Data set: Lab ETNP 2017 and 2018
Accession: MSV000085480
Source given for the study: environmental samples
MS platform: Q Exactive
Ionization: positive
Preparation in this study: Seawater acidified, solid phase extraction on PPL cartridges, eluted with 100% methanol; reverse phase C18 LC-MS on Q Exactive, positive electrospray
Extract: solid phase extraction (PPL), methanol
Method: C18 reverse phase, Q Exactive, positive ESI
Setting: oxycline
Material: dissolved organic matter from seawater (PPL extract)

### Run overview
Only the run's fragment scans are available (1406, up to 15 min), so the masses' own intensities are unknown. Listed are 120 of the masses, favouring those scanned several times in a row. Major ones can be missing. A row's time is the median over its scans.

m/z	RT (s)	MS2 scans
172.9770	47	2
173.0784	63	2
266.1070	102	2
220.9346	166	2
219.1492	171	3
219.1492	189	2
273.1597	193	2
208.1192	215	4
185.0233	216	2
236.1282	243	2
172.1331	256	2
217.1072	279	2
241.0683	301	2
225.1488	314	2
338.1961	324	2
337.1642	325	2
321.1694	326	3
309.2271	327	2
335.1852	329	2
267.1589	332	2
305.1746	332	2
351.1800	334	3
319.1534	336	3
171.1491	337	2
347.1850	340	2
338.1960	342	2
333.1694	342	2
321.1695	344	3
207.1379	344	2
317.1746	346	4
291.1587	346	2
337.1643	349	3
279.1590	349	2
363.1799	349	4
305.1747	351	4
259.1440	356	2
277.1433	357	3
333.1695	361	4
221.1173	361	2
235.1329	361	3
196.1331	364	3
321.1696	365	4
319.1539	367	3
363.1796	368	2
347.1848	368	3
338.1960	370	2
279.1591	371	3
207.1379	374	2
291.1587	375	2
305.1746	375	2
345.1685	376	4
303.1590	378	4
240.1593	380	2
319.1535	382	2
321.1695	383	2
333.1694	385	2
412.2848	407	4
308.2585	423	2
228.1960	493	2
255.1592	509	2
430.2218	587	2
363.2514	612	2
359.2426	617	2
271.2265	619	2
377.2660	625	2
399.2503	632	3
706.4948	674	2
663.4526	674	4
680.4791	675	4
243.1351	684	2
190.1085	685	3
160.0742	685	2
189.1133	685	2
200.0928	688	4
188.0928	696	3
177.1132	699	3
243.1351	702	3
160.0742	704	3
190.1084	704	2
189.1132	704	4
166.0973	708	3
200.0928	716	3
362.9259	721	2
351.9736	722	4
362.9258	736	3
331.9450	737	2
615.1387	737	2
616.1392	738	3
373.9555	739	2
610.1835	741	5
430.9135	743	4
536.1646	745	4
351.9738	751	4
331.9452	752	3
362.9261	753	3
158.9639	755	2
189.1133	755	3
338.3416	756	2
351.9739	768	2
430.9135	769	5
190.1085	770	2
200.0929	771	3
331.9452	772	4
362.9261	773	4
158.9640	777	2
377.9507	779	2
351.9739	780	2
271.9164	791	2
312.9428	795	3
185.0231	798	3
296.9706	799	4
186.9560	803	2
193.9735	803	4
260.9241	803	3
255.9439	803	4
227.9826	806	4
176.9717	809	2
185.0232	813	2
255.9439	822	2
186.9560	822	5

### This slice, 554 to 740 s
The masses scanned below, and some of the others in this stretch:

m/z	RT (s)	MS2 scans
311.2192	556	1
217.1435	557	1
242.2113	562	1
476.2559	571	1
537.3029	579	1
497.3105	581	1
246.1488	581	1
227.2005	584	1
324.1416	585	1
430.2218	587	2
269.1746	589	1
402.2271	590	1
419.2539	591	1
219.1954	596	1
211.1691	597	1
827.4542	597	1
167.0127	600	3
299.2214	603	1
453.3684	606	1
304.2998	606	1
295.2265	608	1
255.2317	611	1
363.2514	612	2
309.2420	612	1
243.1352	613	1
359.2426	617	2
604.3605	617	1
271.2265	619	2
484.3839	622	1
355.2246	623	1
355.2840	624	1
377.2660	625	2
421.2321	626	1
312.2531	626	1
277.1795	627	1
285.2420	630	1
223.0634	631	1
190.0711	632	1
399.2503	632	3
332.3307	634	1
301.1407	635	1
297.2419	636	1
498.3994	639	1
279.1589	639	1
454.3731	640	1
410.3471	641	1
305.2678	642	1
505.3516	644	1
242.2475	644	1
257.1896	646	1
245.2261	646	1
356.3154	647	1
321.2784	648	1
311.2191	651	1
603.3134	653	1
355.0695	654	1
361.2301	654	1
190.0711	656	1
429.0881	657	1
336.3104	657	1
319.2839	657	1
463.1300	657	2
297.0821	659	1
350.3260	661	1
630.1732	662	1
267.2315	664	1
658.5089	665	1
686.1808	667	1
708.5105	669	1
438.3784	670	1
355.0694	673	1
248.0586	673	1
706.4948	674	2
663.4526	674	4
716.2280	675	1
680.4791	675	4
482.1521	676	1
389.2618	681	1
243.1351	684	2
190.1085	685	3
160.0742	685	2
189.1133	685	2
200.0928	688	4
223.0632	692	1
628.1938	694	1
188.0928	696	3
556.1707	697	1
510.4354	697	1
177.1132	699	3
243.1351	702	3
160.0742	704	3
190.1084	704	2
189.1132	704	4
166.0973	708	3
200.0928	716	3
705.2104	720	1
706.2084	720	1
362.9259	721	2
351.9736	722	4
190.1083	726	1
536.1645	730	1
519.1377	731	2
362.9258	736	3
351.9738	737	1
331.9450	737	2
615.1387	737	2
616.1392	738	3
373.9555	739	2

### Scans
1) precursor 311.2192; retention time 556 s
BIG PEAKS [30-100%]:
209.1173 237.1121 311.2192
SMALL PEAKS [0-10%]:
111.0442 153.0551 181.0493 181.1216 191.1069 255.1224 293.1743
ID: Fragments with one fitting formula: 111.0442 C6H7O2+.

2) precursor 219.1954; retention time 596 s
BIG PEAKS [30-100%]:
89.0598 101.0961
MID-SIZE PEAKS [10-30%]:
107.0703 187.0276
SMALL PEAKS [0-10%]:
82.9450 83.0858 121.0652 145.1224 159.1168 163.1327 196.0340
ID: Tentatively 1-[2-(2-butoxyethoxy)ethoxy]butane, CCCCOCCOCCOCCCC or a related isomer (C12H26O3, [M+H]+). Likely class: Organooxygen compounds.
Fragment ions: 163.1327: C8H19O3+ (loss of C4H8); 145.1224: C8H17O2+ (loss of C4H10O); 107.0703: C4H11O3+; 101.0961: C6H13O+; 83.0858: C6H11+

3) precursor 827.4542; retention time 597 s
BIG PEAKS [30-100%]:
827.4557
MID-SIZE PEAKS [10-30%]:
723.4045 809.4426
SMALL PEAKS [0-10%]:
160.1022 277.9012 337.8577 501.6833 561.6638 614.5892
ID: Tentatively Okadaic acid, C=C1C(O)C2OC3(CCC(C=CC(C)C4CC(C)=CC5(OC(CC(C)(O)C(=O)O)CCC5O)O4)O3)CCC2OC1C(O)CC(C)C1OC2(CCCCO2)CCC1C (C44H68O13, [M+Na]+). Likely class: Organooxygen compounds.
Candidates for C44H68O13 [M+Na]+, with the chance of each: Okadaic acid, C=C1C(O)C2OC3(CCC(C=CC(C)C4CC(C)=CC5(OC(CC(C)(O)C(=O)O)CCC5O)O4)O3)CCC2OC1C(O)CC(C)C1OC2(CCCCO2)CCC1C (0.53); dinophysistoxin 2, C=C1C(O)C2OC3(CCC(C=CC(C)C4CC(C)=CC5(OC(CC(C)(O)C(=O)O)CCC5O)O4)O3)CCC2OC1C(O)CC(C)C1CCCC2(OCCCC2C)O1 (0.05); not listed (0.42)
Fragment ions: 827.4557: precursor; 809.4426: C44H66NaO12+ (loss of H2O); 723.4045: C40H60NaO10+

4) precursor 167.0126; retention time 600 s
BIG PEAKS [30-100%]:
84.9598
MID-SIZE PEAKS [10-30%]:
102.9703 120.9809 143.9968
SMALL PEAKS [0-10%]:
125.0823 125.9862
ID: Likely inorganic or metal-containing ion.

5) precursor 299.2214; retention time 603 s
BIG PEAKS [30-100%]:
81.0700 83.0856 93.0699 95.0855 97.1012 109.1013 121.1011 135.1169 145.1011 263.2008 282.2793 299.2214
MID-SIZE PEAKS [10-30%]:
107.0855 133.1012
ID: The ion is C17H31O4+.
Fragment ions: 299.2214: precursor; 263.2008: C17H27O2+ (loss of 2 H2O); 145.1011: C11H13+; 135.1169: C10H15+; 133.1012: C10H13+; 121.1011: C9H13+; 109.1013: C8H13+; 107.0855: C8H11+; 97.1012: C7H13+; 95.0855: C7H11+; 93.0699: C7H9+; 83.0856: C6H11+; 81.0700: C6H9+

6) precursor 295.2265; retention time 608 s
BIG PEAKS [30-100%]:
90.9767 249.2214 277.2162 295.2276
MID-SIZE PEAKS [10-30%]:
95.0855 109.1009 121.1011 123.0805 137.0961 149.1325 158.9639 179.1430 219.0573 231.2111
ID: Likely formula C18H30O3 ([M+H]+, ion C18H31O3+).
Candidates for C18H30O3 [M+H]+, with the chance of each: 13-(3-oxocyclopenten-1-yl)tridecanoic acid, O=C(O)CCCCCCCCCCCCC1=CC(=O)CC1 (0.08); CCCCCC1=C(CCCCCCCC(=O)O)CCC1=O (in silico) (0.04); 8-((1R,5S)-2-oxo-5-pentylcyclopent-3-en-1-yl)octanoic acid, CCCCCC1C=CC(=O)C1CCCCCCCC(=O)O (0.04); not listed (0.84)
Fragment ions: 295.2276: precursor; 277.2162: C18H29O2+ (loss of H2O); 249.2214: C17H29O+ (loss of CH2O2); 231.2111: C17H27+ (loss of CH2O2 + H2O); 179.1430: C12H19O+; 149.1325: C11H17+; 137.0961: C9H13O+; 123.0805: C8H11O+; 121.1011: C9H13+; 109.1009: C8H13+; 95.0855: C7H11+

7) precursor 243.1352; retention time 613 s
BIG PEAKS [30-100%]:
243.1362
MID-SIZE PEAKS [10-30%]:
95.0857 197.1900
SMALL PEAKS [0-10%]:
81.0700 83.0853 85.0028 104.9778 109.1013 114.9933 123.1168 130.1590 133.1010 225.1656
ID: Fragments with one fitting formula: 133.1010 C10H13+, 123.1168 C9H15+, 109.1013 C8H13+, 95.0857 C7H11+, 83.0853 C6H11+, 81.0700 C6H9+.

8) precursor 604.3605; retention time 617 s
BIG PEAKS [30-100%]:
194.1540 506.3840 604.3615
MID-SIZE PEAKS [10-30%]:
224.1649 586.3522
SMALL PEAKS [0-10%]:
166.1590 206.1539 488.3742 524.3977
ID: Mass differences fit H2O to 586.3522, H3PO4 to 506.3840. Formula candidates: C31H55ClNO8+, score 0.08.

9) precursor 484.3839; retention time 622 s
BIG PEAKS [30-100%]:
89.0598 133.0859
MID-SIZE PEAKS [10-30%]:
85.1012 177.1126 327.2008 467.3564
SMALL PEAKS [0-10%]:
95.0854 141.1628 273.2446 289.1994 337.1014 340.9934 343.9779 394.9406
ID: Tentatively CCCCCCCCCCOCCOCCOCCOCCOCCOCCOCCO or a related isomer (C24H50O8, [M+NH4]+). Likely class: Organooxygen compounds.
Fragment ions: 467.3564: C24H51O8+ (loss of NH3); 327.2008: C14H31O8+; 177.1126: C8H17O4+; 133.0859: C6H13O3+; 95.0854: C7H11+; 89.0598: C4H9O2+; 85.1012: C6H13+

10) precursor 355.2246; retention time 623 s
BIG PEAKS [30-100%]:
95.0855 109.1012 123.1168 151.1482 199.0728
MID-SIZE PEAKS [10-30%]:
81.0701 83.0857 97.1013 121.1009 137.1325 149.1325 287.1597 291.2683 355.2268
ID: Likely formula C16H35O6P ([M+H]+, ion C16H36O6P+).
Candidates for C16H35O6P [M+H]+, with the chance of each: CCCCOCCOP(=O)(OCCCC)OCCOCCCC (in silico) (0.21); not listed (0.79)
Fragment ions: 355.2268: precursor; 199.0728: C6H16O5P+; 151.1482: C11H19+; 149.1325: C11H17+; 137.1325: C10H17+; 123.1168: C9H15+; 121.1009: C9H13+; 109.1012: C8H13+; 97.1013: C7H13+; 95.0855: C7H11+; 83.0857: C6H11+; 81.0701: C6H9+

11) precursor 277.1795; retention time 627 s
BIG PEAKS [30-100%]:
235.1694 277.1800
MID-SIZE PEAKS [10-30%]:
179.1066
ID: Likely formula C17H24O3 ([M+H]+, ion C17H25O3+).
Candidates for C17H24O3 [M+H]+, with the chance of each: (3,6-ditert-butyl-2-formylphenyl) acetate, CC(=O)Oc1c(C(C)(C)C)ccc(C(C)(C)C)c1C=O (0.09); (2,6-ditert-butyl-4-formylphenyl) acetate, CC(=O)Oc1c(C(C)(C)C)cc(C=O)cc1C(C)(C)C (0.04); CC(=O)OC=C1C=C(C(C)(C)C)C(=O)C(C(C)(C)C)=C1 (0.03); not listed (0.84)
Fragment ions: 277.1800: precursor; 235.1694: C15H23O2+ (loss of C2H2O); 179.1066: C11H15O2+ (loss of C6H10O)

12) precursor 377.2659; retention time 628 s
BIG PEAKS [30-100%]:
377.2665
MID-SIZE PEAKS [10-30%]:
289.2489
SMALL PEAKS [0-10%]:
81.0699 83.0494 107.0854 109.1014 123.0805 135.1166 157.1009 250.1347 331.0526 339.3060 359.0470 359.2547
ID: Ion formula probably C21H38NaO4+.
Fragment ions: 377.2665: precursor; 359.2547: C21H36NaO3+ (loss of H2O); 289.2489: C18H34NaO+ (loss of C3H4O3); 157.1009: C12H13+; 135.1166: C10H15+; 123.0805: C8H11O+; 109.1014: C8H13+; 107.0854: C8H11+; 83.0494: C5H7O+; 81.0699: C6H9+

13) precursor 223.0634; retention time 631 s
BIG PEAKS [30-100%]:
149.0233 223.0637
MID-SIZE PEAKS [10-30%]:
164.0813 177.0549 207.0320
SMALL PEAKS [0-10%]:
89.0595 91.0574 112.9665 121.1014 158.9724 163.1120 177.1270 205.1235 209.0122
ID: Fragments with one fitting formula: 89.0595 C4H9O2+.

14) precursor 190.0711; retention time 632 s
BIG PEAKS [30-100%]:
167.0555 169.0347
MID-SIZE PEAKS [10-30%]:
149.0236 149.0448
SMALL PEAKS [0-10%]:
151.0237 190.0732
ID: Likely siloxane background ion.

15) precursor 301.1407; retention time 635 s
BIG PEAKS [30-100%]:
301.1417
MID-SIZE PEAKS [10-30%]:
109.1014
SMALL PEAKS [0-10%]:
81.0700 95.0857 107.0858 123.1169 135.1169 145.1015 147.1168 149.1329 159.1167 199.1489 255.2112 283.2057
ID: Ion formula probably C16H22NaO4+.
Fragment ions: 301.1417: precursor; 199.1489: C15H19+; 159.1167: C12H15+; 149.1329: C11H17+; 147.1168: C11H15+; 145.1015: C11H13+; 135.1169: C10H15+; 123.1169: C9H15+; 109.1014: C8H13+; 107.0858: C8H11+; 95.0857: C7H11+; 81.0700: C6H9+

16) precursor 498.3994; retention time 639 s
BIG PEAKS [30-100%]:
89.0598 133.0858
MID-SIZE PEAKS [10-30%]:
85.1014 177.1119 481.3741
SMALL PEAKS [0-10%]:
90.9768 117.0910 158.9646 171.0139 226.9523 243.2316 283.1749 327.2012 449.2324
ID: Tentatively CCCCCCCCCCCOCCOCCOCCOCCOCCOCCOCCO or a related isomer (C25H52O8, [M+NH4]+). Likely class: Organooxygen compounds.
Fragment ions: 481.3741: C25H53O8+ (loss of NH3); 327.2012: C14H31O8+; 283.1749: C12H27O7+; 243.2316: C15H31O2+; 177.1119: C8H17O4+; 133.0858: C6H13O3+; 117.0910: C6H13O2+; 89.0598: C4H9O2+; 85.1014: C6H13+

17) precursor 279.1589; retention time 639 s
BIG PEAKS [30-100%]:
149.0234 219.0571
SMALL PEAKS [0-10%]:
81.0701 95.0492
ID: [M+H]+ of C16H22O4; probably Dibutyl phthalate, CCCCOC(=O)c1ccccc1C(=O)OCCCC or a near isomer. Likely class: Benzene and substituted derivatives.
Fragment ions: 149.0234: C8H5O3+

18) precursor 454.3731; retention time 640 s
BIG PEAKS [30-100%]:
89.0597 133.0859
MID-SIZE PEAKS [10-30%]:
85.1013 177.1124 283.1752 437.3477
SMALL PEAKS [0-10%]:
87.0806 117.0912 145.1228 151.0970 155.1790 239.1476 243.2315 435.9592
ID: Tentatively CCCCCCCCCCCOCCOCCOCCOCCOCCOCCO or a related isomer (C23H48O7, [M+NH4]+). Likely class: Organooxygen compounds.
Fragment ions: 437.3477: C23H49O7+ (loss of NH3); 283.1752: C12H27O7+; 243.2315: C15H31O2+; 177.1124: C8H17O4+; 145.1228: C8H17O2+; 133.0859: C6H13O3+; 89.0597: C4H9O2+; 87.0806: C5H11O+; 85.1013: C6H13+

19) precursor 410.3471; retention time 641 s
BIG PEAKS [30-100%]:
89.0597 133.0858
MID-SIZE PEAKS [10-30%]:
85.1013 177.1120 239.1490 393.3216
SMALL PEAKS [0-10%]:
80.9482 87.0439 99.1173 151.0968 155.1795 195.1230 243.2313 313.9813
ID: Tentatively 2-[2-[2-[2-(2-undecoxyethoxy)ethoxy]ethoxy]ethoxy]ethanol, CCCCCCCCCCCOCCOCCOCCOCCOCCO or a related isomer (C21H44O6, [M+NH4]+). Likely class: Organooxygen compounds.
Fragment ions: 393.3216: C21H45O6+ (loss of NH3); 239.1490: C10H23O6+; 151.0968: C6H15O4+; 87.0439: C4H7O2+; 85.1013: C6H13+

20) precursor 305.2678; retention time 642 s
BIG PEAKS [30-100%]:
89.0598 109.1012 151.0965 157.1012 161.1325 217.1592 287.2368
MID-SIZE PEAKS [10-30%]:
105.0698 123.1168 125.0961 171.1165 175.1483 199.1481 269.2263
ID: The ion is C17H37O4+. Likely class: Organooxygen compounds.
Fragment ions: 161.1325: C12H17+; 151.0965: C6H15O4+; 125.0961: C8H13O+; 123.1168: C9H15+; 109.1012: C8H13+; 105.0698: C8H9+

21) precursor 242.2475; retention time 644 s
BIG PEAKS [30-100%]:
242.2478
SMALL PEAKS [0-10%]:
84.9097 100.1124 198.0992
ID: The ion is C15H32NO+.

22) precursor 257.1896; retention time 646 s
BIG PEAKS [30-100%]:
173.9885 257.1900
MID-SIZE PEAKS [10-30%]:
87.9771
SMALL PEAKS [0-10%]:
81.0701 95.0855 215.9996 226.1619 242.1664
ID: The ion is C18H25O+. This scan alone may not settle the call.

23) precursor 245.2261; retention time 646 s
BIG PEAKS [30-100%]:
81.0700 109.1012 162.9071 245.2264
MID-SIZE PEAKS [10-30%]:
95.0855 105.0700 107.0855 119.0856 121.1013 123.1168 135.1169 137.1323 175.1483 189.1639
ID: The ion is C18H29+.
Fragment ions: 245.2264: precursor; 189.1639: C14H21+ (loss of C4H8); 175.1483: C13H19+ (loss of C5H10); 137.1323: C10H17+; 135.1169: C10H15+; 123.1168: C9H15+; 121.1013: C9H13+; 119.0856: C9H11+; 109.1012: C8H13+; 107.0855: C8H11+; 105.0700: C8H9+; 95.0855: C7H11+; 81.0700: C6H9+

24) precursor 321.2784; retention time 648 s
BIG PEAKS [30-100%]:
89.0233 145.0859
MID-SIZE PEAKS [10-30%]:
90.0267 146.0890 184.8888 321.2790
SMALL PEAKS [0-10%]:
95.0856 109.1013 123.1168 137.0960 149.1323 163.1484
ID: Likely formula C21H36O2 ([M+H]+, ion C21H37O2+). Much of the strong signal is not assigned to this ion.

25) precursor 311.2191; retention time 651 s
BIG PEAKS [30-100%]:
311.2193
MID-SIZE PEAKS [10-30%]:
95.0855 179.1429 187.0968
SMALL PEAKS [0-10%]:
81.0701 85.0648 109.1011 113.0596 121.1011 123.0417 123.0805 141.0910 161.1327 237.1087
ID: Likely formula C16H32O4 ([M+Na]+, ion C16H32NaO4+). This scan alone may not settle the call.
Fragment ions: 311.2193: precursor; 161.1327: C12H17+; 141.0910: C8H13O2+; 123.0805: C8H11O+; 123.0417: C5H8NaO2+; 121.1011: C9H13+; 113.0596: C6H9O2+; 109.1011: C8H13+; 95.0855: C7H11+; 85.0648: C5H9O+; 81.0701: C6H9+

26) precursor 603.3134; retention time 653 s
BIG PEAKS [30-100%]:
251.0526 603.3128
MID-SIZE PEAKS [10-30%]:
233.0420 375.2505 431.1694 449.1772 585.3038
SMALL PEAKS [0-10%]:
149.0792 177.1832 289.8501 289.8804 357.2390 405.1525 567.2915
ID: Likely formula C31H48O10 ([M+Na]+, ion C31H48NaO10+).
Fragment ions: 603.3128: precursor; 585.3038: C31H46NaO9+ (loss of H2O); 449.1772: C21H30NaO9+; 431.1694: C21H28NaO8+; 375.2505: C21H36NaO4+; 357.2390: C21H34NaO3+; 251.0526: C10H12NaO6+; 233.0420: C10H10NaO5+

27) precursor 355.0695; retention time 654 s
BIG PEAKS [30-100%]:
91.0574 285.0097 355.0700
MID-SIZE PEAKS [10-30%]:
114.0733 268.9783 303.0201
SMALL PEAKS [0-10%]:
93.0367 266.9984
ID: Likely siloxane background ion.

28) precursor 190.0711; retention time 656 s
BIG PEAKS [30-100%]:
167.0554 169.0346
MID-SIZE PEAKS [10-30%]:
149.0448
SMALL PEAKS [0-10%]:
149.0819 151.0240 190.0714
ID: Likely siloxane background ion.

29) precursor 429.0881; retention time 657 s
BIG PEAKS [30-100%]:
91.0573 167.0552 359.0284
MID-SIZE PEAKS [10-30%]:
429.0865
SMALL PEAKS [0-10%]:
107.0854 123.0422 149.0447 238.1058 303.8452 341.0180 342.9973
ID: Likely siloxane background ion.

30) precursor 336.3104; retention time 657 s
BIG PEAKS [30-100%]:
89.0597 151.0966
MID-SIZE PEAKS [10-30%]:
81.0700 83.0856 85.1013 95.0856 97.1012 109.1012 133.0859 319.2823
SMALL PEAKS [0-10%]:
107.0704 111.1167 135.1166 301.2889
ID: Tentatively Triethylene Glycol Monododecyl Ether, CCCCCCCCCCCCOCCOCCOCCO or a related isomer (C18H38O4, [M+NH4]+). Likely class: Organooxygen compounds.
Fragment ions: 151.0966: C6H15O4+; 135.1166: C10H15+; 111.1167: C8H15+; 109.1012: C8H13+; 107.0704: C4H11O3+; 97.1012: C7H13+; 95.0856: C7H11+; 85.1013: C6H13+; 83.0856: C6H11+; 81.0700: C6H9+

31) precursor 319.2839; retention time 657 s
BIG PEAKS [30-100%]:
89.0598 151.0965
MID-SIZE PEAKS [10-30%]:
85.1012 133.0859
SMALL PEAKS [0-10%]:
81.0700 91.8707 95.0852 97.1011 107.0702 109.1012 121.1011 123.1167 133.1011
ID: Comes out with scan 30, and the two masses fit one molecule, C18H38O4, as [M+NH4]+ there and [M+H]+ here. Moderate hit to Triethylene Glycol Monododecyl Ether, CCCCCCCCCCCCOCCOCCOCCO; C18H38O4 as [M+H]+. The formula is firmer than the structure. Branching and double-bond position are not determined by this spectrum.
Fragment ions: 151.0965: C6H15O4+; 107.0702: C4H11O3+; 97.1011: C7H13+; 85.1012: C6H13+

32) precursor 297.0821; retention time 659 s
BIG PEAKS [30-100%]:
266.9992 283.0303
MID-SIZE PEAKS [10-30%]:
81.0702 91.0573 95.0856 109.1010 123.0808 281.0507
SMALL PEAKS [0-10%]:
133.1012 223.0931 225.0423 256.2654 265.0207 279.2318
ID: Probably not a sample metabolite as such: iron adduct ion, FeC10H25O4S+.

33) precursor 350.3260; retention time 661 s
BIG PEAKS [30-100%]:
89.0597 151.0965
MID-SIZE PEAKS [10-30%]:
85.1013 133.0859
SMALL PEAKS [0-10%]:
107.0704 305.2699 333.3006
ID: Tentatively 2-[2-(2-tridecoxyethoxy)ethoxy]ethanol, CCCCCCCCCCCCCOCCOCCOCCO or a related isomer (C19H40O4, [M+NH4]+). Likely class: Organooxygen compounds.
Fragment ions: 333.3006: C19H41O4+ (loss of NH3); 151.0965: C6H15O4+; 107.0704: C4H11O3+; 85.1013: C6H13+

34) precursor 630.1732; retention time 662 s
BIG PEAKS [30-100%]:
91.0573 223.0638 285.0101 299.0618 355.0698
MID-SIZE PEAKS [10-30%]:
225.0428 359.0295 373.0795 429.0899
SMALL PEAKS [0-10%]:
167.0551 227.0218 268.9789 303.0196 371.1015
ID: Likely siloxane background ion.

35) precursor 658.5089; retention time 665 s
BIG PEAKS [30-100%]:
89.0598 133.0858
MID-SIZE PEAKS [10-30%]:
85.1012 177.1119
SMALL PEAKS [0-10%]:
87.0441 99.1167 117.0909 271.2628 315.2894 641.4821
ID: Tentatively C13-Alcohol-10-ethoxylate, CCCCCCCCCCCCCOCCOCCOCCOCCOCCOCCOCCOCCOCCOCCO or a related isomer (C33H68O11, [M+NH4]+). Likely class: Organooxygen compounds.
Candidates for C33H68O11 [M+NH4]+, with the chance of each: C13-Alcohol-10-ethoxylate, CCCCCCCCCCCCCOCCOCCOCCOCCOCCOCCOCCOCCOCCOCCO (0.41); CC(C)CCCCCCCCCCOCCOCCOCCOCCOCCOCCOCCOCCOCCOCCO (0.05); not listed (0.54)
Fragment ions: 641.4821: C33H69O11+ (loss of NH3); 315.2894: C19H39O3+; 177.1119: C8H17O4+; 133.0858: C6H13O3+; 117.0909: C6H13O2+; 89.0598: C4H9O2+; 87.0441: C4H7O2+; 85.1012: C6H13+

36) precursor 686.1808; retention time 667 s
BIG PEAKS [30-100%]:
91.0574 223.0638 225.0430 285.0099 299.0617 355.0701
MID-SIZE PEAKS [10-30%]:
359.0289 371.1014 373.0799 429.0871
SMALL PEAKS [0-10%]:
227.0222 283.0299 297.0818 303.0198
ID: Likely siloxane background ion.

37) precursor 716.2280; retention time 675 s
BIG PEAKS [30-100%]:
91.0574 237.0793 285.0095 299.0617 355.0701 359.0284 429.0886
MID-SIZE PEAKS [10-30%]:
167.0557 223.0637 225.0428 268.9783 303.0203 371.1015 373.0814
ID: Likely siloxane background ion.

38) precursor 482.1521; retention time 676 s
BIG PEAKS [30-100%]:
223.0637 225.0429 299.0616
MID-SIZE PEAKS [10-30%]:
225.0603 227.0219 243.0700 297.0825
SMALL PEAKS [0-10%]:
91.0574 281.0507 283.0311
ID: Likely siloxane background ion.

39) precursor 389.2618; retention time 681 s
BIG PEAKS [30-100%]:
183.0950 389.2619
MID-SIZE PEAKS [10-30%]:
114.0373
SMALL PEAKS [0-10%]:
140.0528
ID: Formula candidates: C23H37N2OS+, score 0.78. The first would be C23H36N2OS as [M+H]+. Under C23H37N2OS+: peaks explained: 183.0950 C9H15N2S+, 140.0528 C7H10NS+, 114.0373 C5H8NS+.

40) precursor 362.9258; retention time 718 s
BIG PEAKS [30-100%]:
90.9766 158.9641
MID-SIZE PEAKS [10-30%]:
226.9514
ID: Likely salt cluster ion.

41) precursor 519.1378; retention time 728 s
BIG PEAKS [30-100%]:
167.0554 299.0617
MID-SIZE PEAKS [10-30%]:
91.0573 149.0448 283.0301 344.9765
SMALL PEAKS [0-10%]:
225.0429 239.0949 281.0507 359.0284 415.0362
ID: Likely siloxane background ion.

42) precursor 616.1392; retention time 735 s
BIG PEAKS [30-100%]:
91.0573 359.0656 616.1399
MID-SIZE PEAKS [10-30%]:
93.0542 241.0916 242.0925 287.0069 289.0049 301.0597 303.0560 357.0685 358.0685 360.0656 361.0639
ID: Fragments with one fitting formula: 93.0542 C3H9O3+.

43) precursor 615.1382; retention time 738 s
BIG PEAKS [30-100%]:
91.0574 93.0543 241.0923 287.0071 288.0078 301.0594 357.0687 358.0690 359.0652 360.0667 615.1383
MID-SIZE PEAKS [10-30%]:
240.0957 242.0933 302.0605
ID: Fragments with one fitting formula: 93.0543 C3H9O3+.

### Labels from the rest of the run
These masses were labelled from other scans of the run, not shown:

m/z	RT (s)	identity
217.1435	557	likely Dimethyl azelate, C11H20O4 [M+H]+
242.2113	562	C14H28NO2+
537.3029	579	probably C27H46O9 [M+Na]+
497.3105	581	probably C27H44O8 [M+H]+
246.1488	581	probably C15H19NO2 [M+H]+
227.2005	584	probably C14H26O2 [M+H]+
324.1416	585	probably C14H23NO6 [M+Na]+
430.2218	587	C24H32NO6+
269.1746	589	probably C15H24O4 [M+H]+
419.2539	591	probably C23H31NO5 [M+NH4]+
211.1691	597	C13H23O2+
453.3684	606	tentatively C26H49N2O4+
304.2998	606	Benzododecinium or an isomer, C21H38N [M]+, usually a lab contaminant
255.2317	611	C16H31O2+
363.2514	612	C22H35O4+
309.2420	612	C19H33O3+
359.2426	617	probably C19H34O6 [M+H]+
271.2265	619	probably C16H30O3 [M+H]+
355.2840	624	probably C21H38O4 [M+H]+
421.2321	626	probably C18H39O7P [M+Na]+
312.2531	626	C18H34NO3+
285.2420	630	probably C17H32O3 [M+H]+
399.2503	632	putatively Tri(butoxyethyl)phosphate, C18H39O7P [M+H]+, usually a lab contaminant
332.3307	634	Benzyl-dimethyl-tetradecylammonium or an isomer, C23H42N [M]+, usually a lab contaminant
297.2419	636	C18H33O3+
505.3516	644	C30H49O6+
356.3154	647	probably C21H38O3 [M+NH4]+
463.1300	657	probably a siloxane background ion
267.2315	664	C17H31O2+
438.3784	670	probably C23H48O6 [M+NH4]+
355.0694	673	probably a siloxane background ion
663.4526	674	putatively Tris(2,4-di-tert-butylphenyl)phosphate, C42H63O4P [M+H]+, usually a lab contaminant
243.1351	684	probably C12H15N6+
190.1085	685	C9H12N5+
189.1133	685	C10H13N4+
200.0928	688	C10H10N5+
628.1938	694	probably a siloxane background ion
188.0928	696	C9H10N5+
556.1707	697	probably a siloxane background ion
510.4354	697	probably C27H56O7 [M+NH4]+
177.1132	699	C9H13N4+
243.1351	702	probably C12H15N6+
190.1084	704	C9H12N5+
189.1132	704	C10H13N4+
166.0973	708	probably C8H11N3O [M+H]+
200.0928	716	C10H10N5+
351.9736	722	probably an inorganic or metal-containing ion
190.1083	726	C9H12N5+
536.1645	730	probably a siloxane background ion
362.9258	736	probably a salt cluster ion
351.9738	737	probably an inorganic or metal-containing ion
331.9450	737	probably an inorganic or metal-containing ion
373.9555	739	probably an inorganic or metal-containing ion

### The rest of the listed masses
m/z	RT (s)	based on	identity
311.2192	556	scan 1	no label
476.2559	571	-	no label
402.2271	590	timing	probably [M+H]+ of the molecule that gives 419.2539 (C23H31NO5)
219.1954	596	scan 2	tentatively 1-[2-(2-butoxyethoxy)ethoxy]butane or an isomer, C12H26O3 [M+H]+, usually a lab contaminant
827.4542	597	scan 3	tentatively Okadaic acid, C44H68O13 [M+Na]+
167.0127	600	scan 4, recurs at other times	probably an inorganic or metal-containing ion (perhaps background, or a peak's tail)
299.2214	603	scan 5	C17H31O4+
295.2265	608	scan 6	probably C18H30O3 [M+H]+
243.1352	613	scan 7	no label
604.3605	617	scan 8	no label
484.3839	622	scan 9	tentatively CCCCCCCCCCOCCOCCOCCOCCOCCOCCOCCO or an isomer, C24H50O8 [M+NH4]+, usually a lab contaminant
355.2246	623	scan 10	probably C16H35O6P [M+H]+
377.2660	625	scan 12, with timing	probably [M+Na]+ of the molecule that gives 355.2840 (C21H38O4)
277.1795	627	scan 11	probably C17H24O3 [M+H]+
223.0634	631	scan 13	no label
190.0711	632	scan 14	probably a siloxane background ion
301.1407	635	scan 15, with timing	probably [M+Na]+ of the molecule that gives 279.1589 (likely Dibutyl phthalate or an isomer), usually a lab contaminant
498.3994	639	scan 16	tentatively CCCCCCCCCCCOCCOCCOCCOCCOCCOCCOCCO or an isomer, C25H52O8 [M+NH4]+, usually a lab contaminant
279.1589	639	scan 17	likely Dibutyl phthalate or an isomer, C16H22O4 [M+H]+, usually a lab contaminant
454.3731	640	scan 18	tentatively CCCCCCCCCCCOCCOCCOCCOCCOCCOCCO or an isomer, C23H48O7 [M+NH4]+, usually a lab contaminant
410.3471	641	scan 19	tentatively 2-[2-[2-[2-(2-undecoxyethoxy)ethoxy]ethoxy]ethoxy]ethanol or an isomer, C21H44O6 [M+NH4]+, usually a lab contaminant
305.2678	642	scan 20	C17H37O4+
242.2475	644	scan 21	probably C15H32NO+
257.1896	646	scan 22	probably C18H25O+
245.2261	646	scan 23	C18H29+
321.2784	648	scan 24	probably C21H36O2 [M+H]+ (the spectrum may be mixed)
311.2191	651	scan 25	probably C16H32O4 [M+Na]+
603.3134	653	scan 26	probably C31H48O10 [M+Na]+
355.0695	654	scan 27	probably a siloxane background ion
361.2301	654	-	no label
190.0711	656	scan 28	probably a siloxane background ion
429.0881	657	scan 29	probably a siloxane background ion
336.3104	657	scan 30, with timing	probably [M+NH4]+ of the molecule that gives 319.2839 (tentatively Triethylene Glycol Monododecyl Ether or an isomer), usually a lab contaminant
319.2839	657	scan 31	tentatively Triethylene Glycol Monododecyl Ether or an isomer, C18H38O4 [M+H]+, usually a lab contaminant
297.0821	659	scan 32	probably an iron adduct ion
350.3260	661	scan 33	tentatively 2-[2-(2-tridecoxyethoxy)ethoxy]ethanol or an isomer, C19H40O4 [M+NH4]+, usually a lab contaminant
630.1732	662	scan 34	probably a siloxane background ion
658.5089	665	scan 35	tentatively C13-Alcohol-10-ethoxylate or an isomer, C33H68O11 [M+NH4]+, usually a lab contaminant
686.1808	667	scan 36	probably a siloxane background ion
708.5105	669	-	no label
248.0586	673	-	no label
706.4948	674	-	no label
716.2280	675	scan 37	probably a siloxane background ion
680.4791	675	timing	probably [M+NH4]+ of the molecule that gives 663.4526 (putatively Tris(2,4-di-tert-butylphenyl)phosphate), usually a lab contaminant
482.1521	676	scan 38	probably a siloxane background ion
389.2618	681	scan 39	no label
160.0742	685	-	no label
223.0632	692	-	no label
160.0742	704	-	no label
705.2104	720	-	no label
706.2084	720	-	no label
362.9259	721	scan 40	probably a salt cluster ion
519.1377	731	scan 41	probably a siloxane background ion
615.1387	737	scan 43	no label
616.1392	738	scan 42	no label

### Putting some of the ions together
- At 591 s, 2 masses probably come from one molecule, C23H31NO5: 419.2539 [M+NH4]+ and 402.2271 [M+H]+.
- At 624 s, 2 masses probably come from one molecule, C21H38O4: 355.2840 [M+H]+ and 377.2660 [M+Na]+.
- At 639 s, 2 masses probably come from one molecule, likely Dibutyl phthalate or an isomer (C16H22O4), usually a lab contaminant: 279.1589 [M+H]+ and 301.1407 [M+Na]+.
- At 657 s, 2 masses probably come from one molecule, tentatively Triethylene Glycol Monododecyl Ether or an isomer (C18H38O4), usually a lab contaminant: 319.2839 [M+H]+ and 336.3104 [M+NH4]+.
- At 674 s, 2 masses probably come from one molecule, putatively Tris(2,4-di-tert-butylphenyl)phosphate (C42H63O4P), usually a lab contaminant: 663.4526 [M+H]+ and 680.4791 [M+NH4]+.